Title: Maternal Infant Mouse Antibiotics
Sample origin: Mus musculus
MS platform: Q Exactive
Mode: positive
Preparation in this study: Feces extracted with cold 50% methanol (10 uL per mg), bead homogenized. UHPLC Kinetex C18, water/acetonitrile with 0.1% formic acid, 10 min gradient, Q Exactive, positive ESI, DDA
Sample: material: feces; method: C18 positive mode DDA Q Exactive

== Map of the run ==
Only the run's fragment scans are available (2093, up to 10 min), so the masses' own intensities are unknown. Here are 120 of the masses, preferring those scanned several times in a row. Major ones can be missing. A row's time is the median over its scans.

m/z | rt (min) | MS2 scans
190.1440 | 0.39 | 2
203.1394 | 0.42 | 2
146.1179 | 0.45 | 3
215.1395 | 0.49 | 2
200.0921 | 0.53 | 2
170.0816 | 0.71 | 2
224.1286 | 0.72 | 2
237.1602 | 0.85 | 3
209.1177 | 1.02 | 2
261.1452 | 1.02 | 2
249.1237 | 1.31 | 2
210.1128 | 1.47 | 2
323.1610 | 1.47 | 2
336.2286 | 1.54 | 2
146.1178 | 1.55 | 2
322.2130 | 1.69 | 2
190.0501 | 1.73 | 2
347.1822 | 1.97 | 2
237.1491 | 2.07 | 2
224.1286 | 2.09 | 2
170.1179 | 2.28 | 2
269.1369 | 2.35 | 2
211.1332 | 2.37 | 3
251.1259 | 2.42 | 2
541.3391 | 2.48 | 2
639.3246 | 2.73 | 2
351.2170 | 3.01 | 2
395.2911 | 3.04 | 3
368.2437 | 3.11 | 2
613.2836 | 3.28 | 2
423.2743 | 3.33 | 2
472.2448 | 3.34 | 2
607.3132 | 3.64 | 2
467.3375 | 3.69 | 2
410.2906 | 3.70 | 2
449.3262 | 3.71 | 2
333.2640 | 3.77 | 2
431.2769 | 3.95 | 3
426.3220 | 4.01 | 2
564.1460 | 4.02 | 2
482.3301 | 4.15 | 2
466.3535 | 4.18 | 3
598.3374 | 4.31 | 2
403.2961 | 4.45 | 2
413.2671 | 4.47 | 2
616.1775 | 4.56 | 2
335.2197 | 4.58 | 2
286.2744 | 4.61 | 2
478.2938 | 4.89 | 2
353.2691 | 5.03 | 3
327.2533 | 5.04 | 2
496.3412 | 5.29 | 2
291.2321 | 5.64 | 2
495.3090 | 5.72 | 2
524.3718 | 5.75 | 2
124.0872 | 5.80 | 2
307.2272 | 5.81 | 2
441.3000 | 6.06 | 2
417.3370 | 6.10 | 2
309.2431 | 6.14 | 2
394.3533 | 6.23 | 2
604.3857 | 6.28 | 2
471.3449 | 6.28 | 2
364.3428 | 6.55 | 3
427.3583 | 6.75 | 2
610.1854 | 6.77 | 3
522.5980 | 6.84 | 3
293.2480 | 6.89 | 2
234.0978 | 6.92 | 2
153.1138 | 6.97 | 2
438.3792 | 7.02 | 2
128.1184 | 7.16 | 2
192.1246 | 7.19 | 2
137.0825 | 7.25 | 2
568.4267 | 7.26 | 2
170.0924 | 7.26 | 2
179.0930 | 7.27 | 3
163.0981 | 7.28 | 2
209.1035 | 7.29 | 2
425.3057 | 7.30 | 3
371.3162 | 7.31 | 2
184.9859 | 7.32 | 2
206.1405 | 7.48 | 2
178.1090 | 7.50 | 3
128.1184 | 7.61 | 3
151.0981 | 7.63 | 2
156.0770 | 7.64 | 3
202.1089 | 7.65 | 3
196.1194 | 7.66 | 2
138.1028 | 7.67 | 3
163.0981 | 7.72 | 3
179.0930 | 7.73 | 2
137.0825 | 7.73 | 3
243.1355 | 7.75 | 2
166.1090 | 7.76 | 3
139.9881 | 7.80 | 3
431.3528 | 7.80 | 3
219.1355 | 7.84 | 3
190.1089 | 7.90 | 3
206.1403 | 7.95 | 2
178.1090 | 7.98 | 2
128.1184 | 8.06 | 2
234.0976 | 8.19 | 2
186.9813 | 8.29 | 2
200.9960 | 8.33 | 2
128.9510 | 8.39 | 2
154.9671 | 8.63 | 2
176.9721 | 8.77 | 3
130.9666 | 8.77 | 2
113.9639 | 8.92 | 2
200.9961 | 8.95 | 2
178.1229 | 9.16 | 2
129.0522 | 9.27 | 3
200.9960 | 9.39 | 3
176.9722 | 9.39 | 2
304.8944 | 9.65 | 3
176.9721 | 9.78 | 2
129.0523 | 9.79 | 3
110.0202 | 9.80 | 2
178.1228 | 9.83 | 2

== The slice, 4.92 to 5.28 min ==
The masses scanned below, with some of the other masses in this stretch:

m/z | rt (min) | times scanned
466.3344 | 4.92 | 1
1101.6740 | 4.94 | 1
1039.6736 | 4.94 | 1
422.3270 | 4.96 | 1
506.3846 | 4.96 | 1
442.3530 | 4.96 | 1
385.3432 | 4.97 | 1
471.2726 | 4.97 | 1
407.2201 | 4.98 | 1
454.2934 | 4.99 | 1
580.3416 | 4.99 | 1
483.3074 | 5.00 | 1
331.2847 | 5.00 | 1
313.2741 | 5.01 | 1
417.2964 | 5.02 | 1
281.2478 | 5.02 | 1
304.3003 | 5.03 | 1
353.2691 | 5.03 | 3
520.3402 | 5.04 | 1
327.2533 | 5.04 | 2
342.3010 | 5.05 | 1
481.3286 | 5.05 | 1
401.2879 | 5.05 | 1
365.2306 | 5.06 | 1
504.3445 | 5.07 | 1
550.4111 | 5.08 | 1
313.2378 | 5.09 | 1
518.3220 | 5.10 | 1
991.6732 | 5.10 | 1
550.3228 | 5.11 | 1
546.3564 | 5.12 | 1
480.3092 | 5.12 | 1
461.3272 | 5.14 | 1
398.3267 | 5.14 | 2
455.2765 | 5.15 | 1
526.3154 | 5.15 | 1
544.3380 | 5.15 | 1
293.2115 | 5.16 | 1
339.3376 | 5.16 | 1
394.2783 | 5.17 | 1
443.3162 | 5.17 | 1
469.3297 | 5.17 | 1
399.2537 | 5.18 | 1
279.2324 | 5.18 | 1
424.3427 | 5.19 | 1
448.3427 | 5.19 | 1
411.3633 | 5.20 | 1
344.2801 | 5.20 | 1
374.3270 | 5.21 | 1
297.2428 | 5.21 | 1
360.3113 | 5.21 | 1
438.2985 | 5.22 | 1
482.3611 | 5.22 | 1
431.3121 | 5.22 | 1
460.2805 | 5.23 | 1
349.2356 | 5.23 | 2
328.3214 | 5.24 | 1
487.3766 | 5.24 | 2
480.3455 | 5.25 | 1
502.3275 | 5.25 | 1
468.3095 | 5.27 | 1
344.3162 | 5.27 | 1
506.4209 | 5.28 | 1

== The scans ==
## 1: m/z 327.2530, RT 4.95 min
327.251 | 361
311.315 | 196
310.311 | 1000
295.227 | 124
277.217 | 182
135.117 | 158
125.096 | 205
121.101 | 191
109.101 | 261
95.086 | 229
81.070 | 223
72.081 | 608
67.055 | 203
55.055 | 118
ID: Ion formula probably C19H35O4+.
Assigned peaks:
327.251: precursor
295.227: C18H31O3+ loss of CH4O
277.217: C18H29O2+
135.117: C10H15+
125.096: C8H13O+
109.101: C8H13+
95.086: C7H11+
81.070: C6H9+
67.055: C5H7+
55.055: C4H7+

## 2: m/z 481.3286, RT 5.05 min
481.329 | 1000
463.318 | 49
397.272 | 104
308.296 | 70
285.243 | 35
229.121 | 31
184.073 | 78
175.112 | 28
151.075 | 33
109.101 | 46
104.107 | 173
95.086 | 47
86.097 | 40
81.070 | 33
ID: Losses from the precursor: H2O to 463.318. Fragments with one fitting formula: 109.101 C8H13+, 104.107 C5H14NO+, 95.086 C7H11+, 86.097 C5H12N+, 81.070 C6H9+. Formula: undetermined. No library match.

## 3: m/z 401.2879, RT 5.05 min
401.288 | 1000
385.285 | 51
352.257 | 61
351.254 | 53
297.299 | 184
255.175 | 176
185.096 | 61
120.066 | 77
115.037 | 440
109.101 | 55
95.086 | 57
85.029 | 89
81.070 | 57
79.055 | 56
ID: Ion formula probably C20H42NaO6+.
Assigned peaks:
401.288: precursor
115.037: C3H8NaO3+
109.101: C8H13+
95.086: C7H11+
85.029: C4H5O2+
81.070: C6H9+
79.055: C6H7+

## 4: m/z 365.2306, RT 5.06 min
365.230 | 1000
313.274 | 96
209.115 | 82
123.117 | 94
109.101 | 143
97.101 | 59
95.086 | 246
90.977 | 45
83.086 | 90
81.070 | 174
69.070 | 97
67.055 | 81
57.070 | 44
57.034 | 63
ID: Ion formula probably C19H34NaO5+. A better scan would help confirm this.
Assigned peaks:
365.230: precursor
209.115: C10H18NaO3+
123.117: C9H15+
109.101: C8H13+
97.101: C7H13+
95.086: C7H11+
83.086: C6H11+
81.070: C6H9+
69.070: C5H9+
67.055: C5H7+
57.070: C4H9+
57.034: C3H5O+

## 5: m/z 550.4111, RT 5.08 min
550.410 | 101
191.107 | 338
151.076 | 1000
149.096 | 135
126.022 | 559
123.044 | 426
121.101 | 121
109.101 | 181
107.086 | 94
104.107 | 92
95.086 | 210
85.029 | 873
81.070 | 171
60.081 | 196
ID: C32H56NO6+; most likely C32H55NO6 as [M+H]+. No structure assigned. A better scan would help confirm this.
Assigned peaks:
550.410: precursor
191.107: C12H15O2+
151.076: C9H11O2+
149.096: C10H13O+
123.044: C7H7O2+
109.101: C8H13+
107.086: C8H11+
104.107: C5H14NO+
95.086: C7H11+
85.029: C4H5O2+
81.070: C6H9+
60.081: C3H10N+
Candidates for C32H55NO6 [M+H]+, with the chance of each:
20% C[N+](C)(C)CC(CC(=O)[O-])OC(=O)CCCCCCCCCCCCCCCCCCc1cc(O)cc(O)c1 (in silico)
80% other

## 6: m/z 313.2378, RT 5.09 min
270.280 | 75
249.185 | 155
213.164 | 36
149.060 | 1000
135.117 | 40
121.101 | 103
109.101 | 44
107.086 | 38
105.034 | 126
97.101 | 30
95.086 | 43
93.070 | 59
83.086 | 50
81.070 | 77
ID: C18H33O4+; most likely C18H32O4 as [M+H]+. No structure assigned.
Assigned peaks:
249.185: C16H25O2+
149.060: C9H9O2+
109.101: C8H13+
105.034: C7H5O+
95.086: C7H11+
93.070: C7H9+
83.086: C6H11+
81.070: C6H9+
Candidates for C18H32O4 [M+H]+, with the chance of each:
50% dimethyl (E)-hexadec-7-enedioate, COC(=O)CCCCCC=CCCCCCCCC(=O)OC
50% other

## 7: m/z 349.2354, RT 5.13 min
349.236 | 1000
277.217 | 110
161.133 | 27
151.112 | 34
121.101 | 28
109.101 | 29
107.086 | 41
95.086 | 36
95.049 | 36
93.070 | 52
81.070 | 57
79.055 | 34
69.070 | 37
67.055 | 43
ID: Ion formula probably C19H34NaO4+. A better scan would help confirm this.
Assigned peaks:
349.236: precursor
277.217: C18H29O2+
161.133: C12H17+
151.112: C10H15O+
109.101: C8H13+
107.086: C8H11+
95.086: C7H11+
95.049: C6H7O+
93.070: C7H9+
81.070: C6H9+
79.055: C6H7+
69.070: C5H9+
67.055: C5H7+

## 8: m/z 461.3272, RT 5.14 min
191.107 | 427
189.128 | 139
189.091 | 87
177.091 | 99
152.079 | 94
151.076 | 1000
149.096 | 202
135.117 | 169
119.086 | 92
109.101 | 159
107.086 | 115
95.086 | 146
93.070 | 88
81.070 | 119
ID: C28H45O5+; most likely C28H44O5 as [M+H]+. No structure assigned.
Assigned peaks:
191.107: C12H15O2+
189.128: C13H17O+
189.091: C12H13O2+
177.091: C11H13O2+
151.076: C9H11O2+
149.096: C10H13O+
135.117: C10H15+
119.086: C9H11+
109.101: C8H13+
107.086: C8H11+
95.086: C7H11+
93.070: C7H9+
81.070: C6H9+

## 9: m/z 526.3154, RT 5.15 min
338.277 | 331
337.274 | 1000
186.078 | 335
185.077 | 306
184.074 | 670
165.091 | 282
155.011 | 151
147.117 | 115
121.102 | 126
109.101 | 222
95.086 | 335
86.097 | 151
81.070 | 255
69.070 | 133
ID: A weak lead: LPS 18:0, C24H48NO9P, [M+H]+. A better scan would help confirm this.
Assigned peaks:
337.274: C21H37O3+
184.074: C5H15NO4P+
165.091: C10H13O2+
155.011: C3H8O5P+
147.117: C11H15+
109.101: C8H13+
95.086: C7H11+
86.097: C5H12N+
81.070: C6H9+
69.070: C5H9+

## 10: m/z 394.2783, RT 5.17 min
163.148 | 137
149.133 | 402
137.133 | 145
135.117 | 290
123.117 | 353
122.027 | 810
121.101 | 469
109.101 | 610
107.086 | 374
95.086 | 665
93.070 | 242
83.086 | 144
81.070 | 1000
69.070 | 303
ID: Tentatively S-geranylgeranyl-cysteine, CC(C)=CCCC(C)=CCCC(C)=CCCC(C)=CCSCC(N)C(=O)O (C23H39NO2S, [M+H]+).
Assigned peaks:
163.148: C12H19+
149.133: C11H17+
137.133: C10H17+
135.117: C10H15+
123.117: C9H15+
122.027: C3H8NO2S+
109.101: C8H13+
107.086: C8H11+
95.086: C7H11+
93.070: C7H9+
83.086: C6H11+
81.070: C6H9+
69.070: C5H9+
Candidates for C23H39NO2S [M+H]+, with the chance of each:
59% S-geranylgeranyl-cysteine, CC(C)=CCCC(C)=CCCC(C)=CCCC(C)=CCSCC(N)C(=O)O
6% CC(C)=CCCC(C)=CCC(C=C(C)CCC=C(C)C)SCC(N)C(=O)O
5% CC(C)=CCCC(C)=CCCC(C)=CCCC(C)=CCNC(CS)C(=O)O
3% CC(C)=CCCC(C)=CCCC(C)=CCCC(C)=CCOC(=O)C(N)CS
27% other

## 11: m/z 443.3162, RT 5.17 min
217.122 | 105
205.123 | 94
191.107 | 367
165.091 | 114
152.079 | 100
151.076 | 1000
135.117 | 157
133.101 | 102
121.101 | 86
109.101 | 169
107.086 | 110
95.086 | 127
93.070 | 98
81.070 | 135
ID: Appears at about the same time as scan 8, and together they fit one molecule, C28H44O5, as [M+H]+ there and [M+H-H2O]+ here. So this ion is probably C28H43O4+.
Assigned peaks:
217.122: C14H17O2+
205.123: C13H17O2+
191.107: C12H15O2+
165.091: C10H13O2+
151.076: C9H11O2+
135.117: C10H15+
133.101: C10H13+
109.101: C8H13+
107.086: C8H11+
95.086: C7H11+
93.070: C7H9+
81.070: C6H9+
Candidates for C28H42O4 [M+H]+, with the chance of each:
14% CC(=CCCC1(C)CCc2c(C)c(O)cc(C)c2O1)CCC=C(C)CCCC(C)C(=O)O
10% CC(=CCCC1(C)CCc2cc(O)c(C)c(C)c2O1)CCC=C(C)CCCC(C)C(=O)O (in silico)
8% COC(=O)C(C)CCCC(C)=CCCC(C)=CCCC1(C)CCc2cc(O)cc(C)c2O1
7% COc1cc(C)c2c(c1)CCC(C)(CCC=C(C)CCC=C(C)CCCC(C)C(=O)O)O2
61% other

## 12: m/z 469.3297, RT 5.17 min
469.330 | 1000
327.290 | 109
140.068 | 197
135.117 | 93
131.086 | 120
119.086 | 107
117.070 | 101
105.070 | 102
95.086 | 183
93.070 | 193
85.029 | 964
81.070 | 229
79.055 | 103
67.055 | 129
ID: Fragments with one fitting formula: 135.117 C10H15+, 131.086 C10H11+, 119.086 C9H11+, 117.070 C9H9+, 105.070 C8H9+, 95.086 C7H11+, 93.070 C7H9+, 85.029 C4H5O2+, 81.070 C6H9+, 79.055 C6H7+, 67.055 C5H7+. Tentative formulas, best first: C23H50O7P+, score 0.24. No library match.

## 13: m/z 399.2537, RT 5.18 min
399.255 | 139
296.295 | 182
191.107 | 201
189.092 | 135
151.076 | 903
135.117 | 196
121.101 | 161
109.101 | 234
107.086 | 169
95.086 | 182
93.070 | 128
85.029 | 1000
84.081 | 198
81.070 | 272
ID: Fragments with one fitting formula: 151.076 C9H11O2+, 135.117 C10H15+, 109.101 C8H13+, 107.086 C8H11+, 95.086 C7H11+, 93.070 C7H9+, 85.029 C4H5O2+, 84.081 C5H10N+, 81.070 C6H9+. Formula: undetermined. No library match.

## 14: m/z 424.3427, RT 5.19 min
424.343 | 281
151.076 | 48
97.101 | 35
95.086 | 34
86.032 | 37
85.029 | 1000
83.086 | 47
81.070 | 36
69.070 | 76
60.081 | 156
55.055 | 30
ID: Ion formula C25H46NO4+; adduct and structure open.
Assigned peaks:
424.343: precursor
151.076: C9H11O2+
85.029: C4H5O2+
83.086: C6H11+
69.070: C5H9+
60.081: C3H10N+

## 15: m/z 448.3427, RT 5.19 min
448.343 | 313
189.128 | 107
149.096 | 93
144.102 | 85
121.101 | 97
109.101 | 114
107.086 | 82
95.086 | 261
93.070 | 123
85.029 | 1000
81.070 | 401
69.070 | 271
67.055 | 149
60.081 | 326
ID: C27H45NO4, seen as [M+H]+: CAR 20:4. The chain is known only by its carbons and double bonds.
Assigned peaks:
448.343: precursor
149.096: C10H13O+
144.102: C7H14NO2+
109.101: C8H13+
107.086: C8H11+
95.086: C7H11+
93.070: C7H9+
85.029: C4H5O2+
81.070: C6H9+
69.070: C5H9+
67.055: C5H7+
60.081: C3H10N+

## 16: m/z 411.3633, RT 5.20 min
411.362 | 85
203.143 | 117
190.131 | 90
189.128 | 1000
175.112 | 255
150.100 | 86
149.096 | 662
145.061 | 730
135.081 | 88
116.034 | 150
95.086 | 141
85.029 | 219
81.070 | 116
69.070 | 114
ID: Ion formula probably C29H47O+.
Assigned peaks:
411.362: precursor
203.143: C14H19O+
189.128: C13H17O+
175.112: C12H15O+
149.096: C10H13O+
135.081: C9H11O+
95.086: C7H11+
81.070: C6H9+
69.070: C5H9+

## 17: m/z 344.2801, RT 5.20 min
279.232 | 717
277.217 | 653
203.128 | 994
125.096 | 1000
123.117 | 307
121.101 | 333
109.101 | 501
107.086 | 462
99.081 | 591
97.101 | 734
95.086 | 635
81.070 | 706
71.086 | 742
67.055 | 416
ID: Ion formula C19H38NO4+; adduct and structure open.
Assigned peaks:
279.232: C18H31O2+
277.217: C18H29O2+
203.128: C10H19O4+
125.096: C8H13O+
123.117: C9H15+
109.101: C8H13+
107.086: C8H11+
99.081: C6H11O+
97.101: C7H13+
95.086: C7H11+
81.070: C6H9+
71.086: C5H11+
67.055: C5H7+

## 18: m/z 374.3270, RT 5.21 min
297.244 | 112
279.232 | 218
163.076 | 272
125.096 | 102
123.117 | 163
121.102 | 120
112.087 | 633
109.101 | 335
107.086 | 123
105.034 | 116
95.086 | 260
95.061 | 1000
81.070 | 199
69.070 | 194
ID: C21H44NO4+; most likely C21H40O4 as [M+NH4]+. No structure assigned. A better scan would help confirm this.
Assigned peaks:
297.244: C18H33O3+
279.232: C18H31O2+
125.096: C8H13O+
123.117: C9H15+
109.101: C8H13+
107.086: C8H11+
105.034: C7H5O+
95.086: C7H11+
81.070: C6H9+
69.070: C5H9+

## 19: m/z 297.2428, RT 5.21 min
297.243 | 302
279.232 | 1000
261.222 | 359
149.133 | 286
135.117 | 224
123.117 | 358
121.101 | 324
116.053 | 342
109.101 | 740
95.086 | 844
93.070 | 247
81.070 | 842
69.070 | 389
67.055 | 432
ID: Ion formula C18H33O3+; adduct and structure open.
Assigned peaks:
297.243: precursor
279.232: C18H31O2+ loss of H2O
261.222: C18H29O+ loss of 2 H2O
149.133: C11H17+
135.117: C10H15+
123.117: C9H15+
109.101: C8H13+
95.086: C7H11+
93.070: C7H9+
81.070: C6H9+
69.070: C5H9+
67.055: C5H7+

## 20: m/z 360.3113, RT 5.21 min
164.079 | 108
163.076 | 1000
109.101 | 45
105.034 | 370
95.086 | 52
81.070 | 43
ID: Ion formula C20H42NO4+; adduct and structure open. This ion alone may not settle the call.

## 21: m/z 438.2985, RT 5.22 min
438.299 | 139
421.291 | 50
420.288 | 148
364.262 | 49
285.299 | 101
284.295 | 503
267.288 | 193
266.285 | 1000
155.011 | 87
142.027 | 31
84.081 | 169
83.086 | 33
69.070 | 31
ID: Lipid LPE O-16:1 (C21H44NO6P, [M+H]+), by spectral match.
Assigned peaks:
438.299: precursor
420.288: C21H43NO5P+ loss of H2O
364.262: C18H39NO4P+ loss of C3H6O2
284.295: C18H38NO+
266.285: C18H36N+
155.011: C3H8O5P+
142.027: C2H9NO4P+
84.081: C5H10N+
83.086: C6H11+

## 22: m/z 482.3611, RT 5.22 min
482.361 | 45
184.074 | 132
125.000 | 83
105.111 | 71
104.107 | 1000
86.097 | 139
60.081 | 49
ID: [M+H]+ of LPC O-16:0, C24H52NO6P; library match, given at the level the spectrum supports. The spectrum gives chain length, not branching or attachment site.
Assigned peaks:
482.361: precursor
184.074: C5H15NO4P+
125.000: C2H6O4P+
104.107: C5H14NO+
86.097: C5H12N+
60.081: C3H10N+

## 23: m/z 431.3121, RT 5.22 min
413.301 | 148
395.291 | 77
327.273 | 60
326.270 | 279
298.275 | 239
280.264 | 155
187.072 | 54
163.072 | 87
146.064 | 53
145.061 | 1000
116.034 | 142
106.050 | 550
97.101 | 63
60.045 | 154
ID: C22H43N2O6+; most likely C22H42N2O6 as [M+H]+. No structure assigned.
Assigned peaks:
413.301: C22H41N2O5+ loss of H2O
395.291: C22H39N2O4+ loss of 2 H2O
326.270: C19H36NO3+
298.275: C18H36NO2+
280.264: C18H34NO+
187.072: C7H11N2O4+
163.072: C5H11N2O4+
145.061: C5H9N2O3+
116.034: C4H6NO3+
106.050: C3H8NO3+
97.101: C7H13+
60.045: C2H6NO+

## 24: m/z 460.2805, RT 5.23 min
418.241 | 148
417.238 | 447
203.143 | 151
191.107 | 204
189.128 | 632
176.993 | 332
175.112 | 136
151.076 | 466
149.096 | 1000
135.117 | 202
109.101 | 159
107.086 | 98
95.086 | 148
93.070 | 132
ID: Elutes with scan 21, and the two masses fit one molecule, C21H44NO6P, as [M+H]+ there and [M+Na]+ here. The ion is then C21H44NNaO6P+.
Assigned peaks:
417.238: C19H39NaO6P+ loss of C2H5N
203.143: C14H19O+
191.107: C12H15O2+
189.128: C13H17O+
176.993: C3H7NaO5P+
175.112: C12H15O+
151.076: C9H11O2+
149.096: C10H13O+
135.117: C10H15+
109.101: C8H13+
107.086: C8H11+
95.086: C7H11+
93.070: C7H9+

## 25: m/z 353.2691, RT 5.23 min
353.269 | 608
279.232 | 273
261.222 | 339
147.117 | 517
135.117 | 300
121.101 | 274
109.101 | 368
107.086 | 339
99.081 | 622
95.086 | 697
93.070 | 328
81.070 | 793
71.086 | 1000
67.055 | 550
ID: Ion formula C21H37O4+; adduct and structure open.
Assigned peaks:
353.269: precursor
279.232: C18H31O2+ loss of C3H6O2
261.222: C18H29O+ loss of C3H8O3
147.117: C11H15+
135.117: C10H15+
109.101: C8H13+
107.086: C8H11+
99.081: C6H11O+
95.086: C7H11+
93.070: C7H9+
81.070: C6H9+
71.086: C5H11+
67.055: C5H7+

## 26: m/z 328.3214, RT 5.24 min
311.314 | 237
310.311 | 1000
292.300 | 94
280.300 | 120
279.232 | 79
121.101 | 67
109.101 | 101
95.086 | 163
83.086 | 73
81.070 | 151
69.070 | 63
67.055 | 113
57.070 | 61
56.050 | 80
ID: Level 3: related to SPB 17:1;O2, with +C3H6 (+42.0470 Da). That gives C20H41NO2 ([M+H]+). Treat the relationship as a lead only.
Assigned peaks:
310.311: C20H40NO+ loss of H2O
292.300: C20H38N+ loss of 2 H2O
280.300: C19H38N+ loss of CH4O2
109.101: C8H13+
95.086: C7H11+
83.086: C6H11+
81.070: C6H9+
69.070: C5H9+
67.055: C5H7+
57.070: C4H9+
56.050: C3H6N+

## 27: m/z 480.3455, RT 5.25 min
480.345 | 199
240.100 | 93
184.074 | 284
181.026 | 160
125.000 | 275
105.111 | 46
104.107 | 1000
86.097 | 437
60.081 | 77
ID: Ion formula C24H51NO6P+; adduct and structure open.
Assigned peaks:
480.345: precursor
240.100: C8H19NO5P+
184.074: C5H15NO4P+
181.026: C5H10O5P+
125.000: C2H6O4P+
104.107: C5H14NO+
86.097: C5H12N+
60.081: C3H10N+

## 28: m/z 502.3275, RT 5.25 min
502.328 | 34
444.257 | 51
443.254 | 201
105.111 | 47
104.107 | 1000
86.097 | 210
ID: C24H50NNaO6P+; most likely C24H50NO6P as [M+Na]+. No structure assigned.
Assigned peaks:
502.328: precursor
443.254: C21H41NaO6P+ loss of C3H9N
104.107: C5H14NO+
86.097: C5H12N+

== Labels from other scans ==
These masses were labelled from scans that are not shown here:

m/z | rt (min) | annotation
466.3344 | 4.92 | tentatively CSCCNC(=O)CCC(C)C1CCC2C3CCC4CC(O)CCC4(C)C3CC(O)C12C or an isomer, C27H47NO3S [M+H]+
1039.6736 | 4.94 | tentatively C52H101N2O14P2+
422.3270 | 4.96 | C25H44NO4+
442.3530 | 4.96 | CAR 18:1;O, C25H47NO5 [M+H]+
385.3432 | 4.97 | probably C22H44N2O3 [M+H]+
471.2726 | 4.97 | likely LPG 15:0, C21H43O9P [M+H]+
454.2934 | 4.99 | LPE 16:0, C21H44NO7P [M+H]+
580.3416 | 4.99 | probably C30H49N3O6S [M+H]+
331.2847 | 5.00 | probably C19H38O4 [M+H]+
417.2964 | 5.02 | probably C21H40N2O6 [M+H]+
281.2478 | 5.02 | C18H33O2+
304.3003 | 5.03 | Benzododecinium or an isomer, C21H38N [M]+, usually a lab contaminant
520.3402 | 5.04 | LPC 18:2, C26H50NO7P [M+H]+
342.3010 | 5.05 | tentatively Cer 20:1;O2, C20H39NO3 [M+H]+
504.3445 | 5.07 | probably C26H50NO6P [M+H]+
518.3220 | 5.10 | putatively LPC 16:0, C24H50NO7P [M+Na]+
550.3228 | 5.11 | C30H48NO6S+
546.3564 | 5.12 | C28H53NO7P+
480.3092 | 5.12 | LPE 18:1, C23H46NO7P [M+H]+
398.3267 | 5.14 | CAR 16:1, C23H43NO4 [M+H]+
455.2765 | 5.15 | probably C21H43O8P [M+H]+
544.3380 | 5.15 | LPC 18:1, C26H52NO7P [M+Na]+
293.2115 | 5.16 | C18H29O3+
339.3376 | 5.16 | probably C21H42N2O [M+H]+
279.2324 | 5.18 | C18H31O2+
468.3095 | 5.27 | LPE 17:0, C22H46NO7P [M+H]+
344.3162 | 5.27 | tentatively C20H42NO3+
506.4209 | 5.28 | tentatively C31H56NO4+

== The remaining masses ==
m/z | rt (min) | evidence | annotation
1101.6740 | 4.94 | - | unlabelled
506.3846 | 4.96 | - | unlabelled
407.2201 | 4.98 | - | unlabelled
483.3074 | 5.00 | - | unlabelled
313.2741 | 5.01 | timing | probably [M+H-H2O]+ of the molecule that gives 331.2847 (C19H38O4)
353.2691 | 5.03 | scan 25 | C21H37O4+
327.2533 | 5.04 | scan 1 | tentatively C19H35O4+
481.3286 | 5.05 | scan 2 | unlabelled
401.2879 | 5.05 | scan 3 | tentatively C20H42NaO6+
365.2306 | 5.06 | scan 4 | tentatively C19H34NaO5+
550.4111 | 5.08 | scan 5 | probably C32H55NO6 [M+H]+
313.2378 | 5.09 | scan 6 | probably C18H32O4 [M+H]+
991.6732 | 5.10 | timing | probably [2M+H]+ of the molecule that gives 518.3220 (putatively LPC 16:0)
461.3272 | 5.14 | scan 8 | probably C28H44O5 [M+H]+
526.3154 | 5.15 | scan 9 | tentatively LPS 18:0, C24H48NO9P [M+H]+
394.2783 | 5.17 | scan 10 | tentatively S-geranylgeranyl-cysteine, C23H39NO2S [M+H]+
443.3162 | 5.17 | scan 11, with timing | probably [M+H-H2O]+ of the molecule that gives 461.3272 (C28H44O5)
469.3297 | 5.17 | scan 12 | unlabelled
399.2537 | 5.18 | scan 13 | unlabelled
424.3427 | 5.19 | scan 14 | C25H46NO4+
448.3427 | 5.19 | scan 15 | putatively CAR 20:4, C27H45NO4 [M+H]+
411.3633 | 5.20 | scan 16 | tentatively C29H47O+
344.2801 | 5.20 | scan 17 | C19H38NO4+
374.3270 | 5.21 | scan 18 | probably C21H40O4 [M+NH4]+
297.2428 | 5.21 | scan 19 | C18H33O3+
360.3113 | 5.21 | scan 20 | probably C20H42NO4+
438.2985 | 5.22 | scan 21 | putatively LPE O-16:1, C21H44NO6P [M+H]+
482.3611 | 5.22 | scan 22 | putatively LPC O-16:0, C24H52NO6P [M+H]+
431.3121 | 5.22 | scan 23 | probably C22H42N2O6 [M+H]+
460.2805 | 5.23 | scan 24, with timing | probably [M+Na]+ of the molecule that gives 438.2985 (putatively LPE O-16:1)
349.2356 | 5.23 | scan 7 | tentatively C19H34NaO4+
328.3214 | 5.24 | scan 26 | probably C20H41NO2 [M+H]+
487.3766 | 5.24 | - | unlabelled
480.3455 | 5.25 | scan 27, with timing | probably [M+H]+ of the molecule that gives 502.3275 (C24H50NO6P)
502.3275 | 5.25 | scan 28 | probably C24H50NO6P [M+Na]+

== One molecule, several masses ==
- At 5.00 min, 2 masses probably come from one molecule, C19H38O4: 331.2847 [M+H]+ and 313.2741 [M+H-H2O]+.
- At 5.10 min, 2 masses probably come from one molecule, putatively LPC 16:0 (C24H50NO7P): 518.3220 [M+Na]+ and 991.6732 [2M+H]+.
- At 5.14 min, 2 masses probably come from one molecule, C28H44O5: 461.3272 [M+H]+ and 443.3162 [M+H-H2O]+.
- At 5.22 min, 2 masses probably come from one molecule, putatively LPE O-16:1 (C21H44NO6P): 438.2985 [M+H]+ and 460.2805 [M+Na]+.
- At 5.25 min, 2 masses probably come from one molecule, C24H50NO6P: 502.3275 [M+Na]+ and 480.3455 [M+H]+.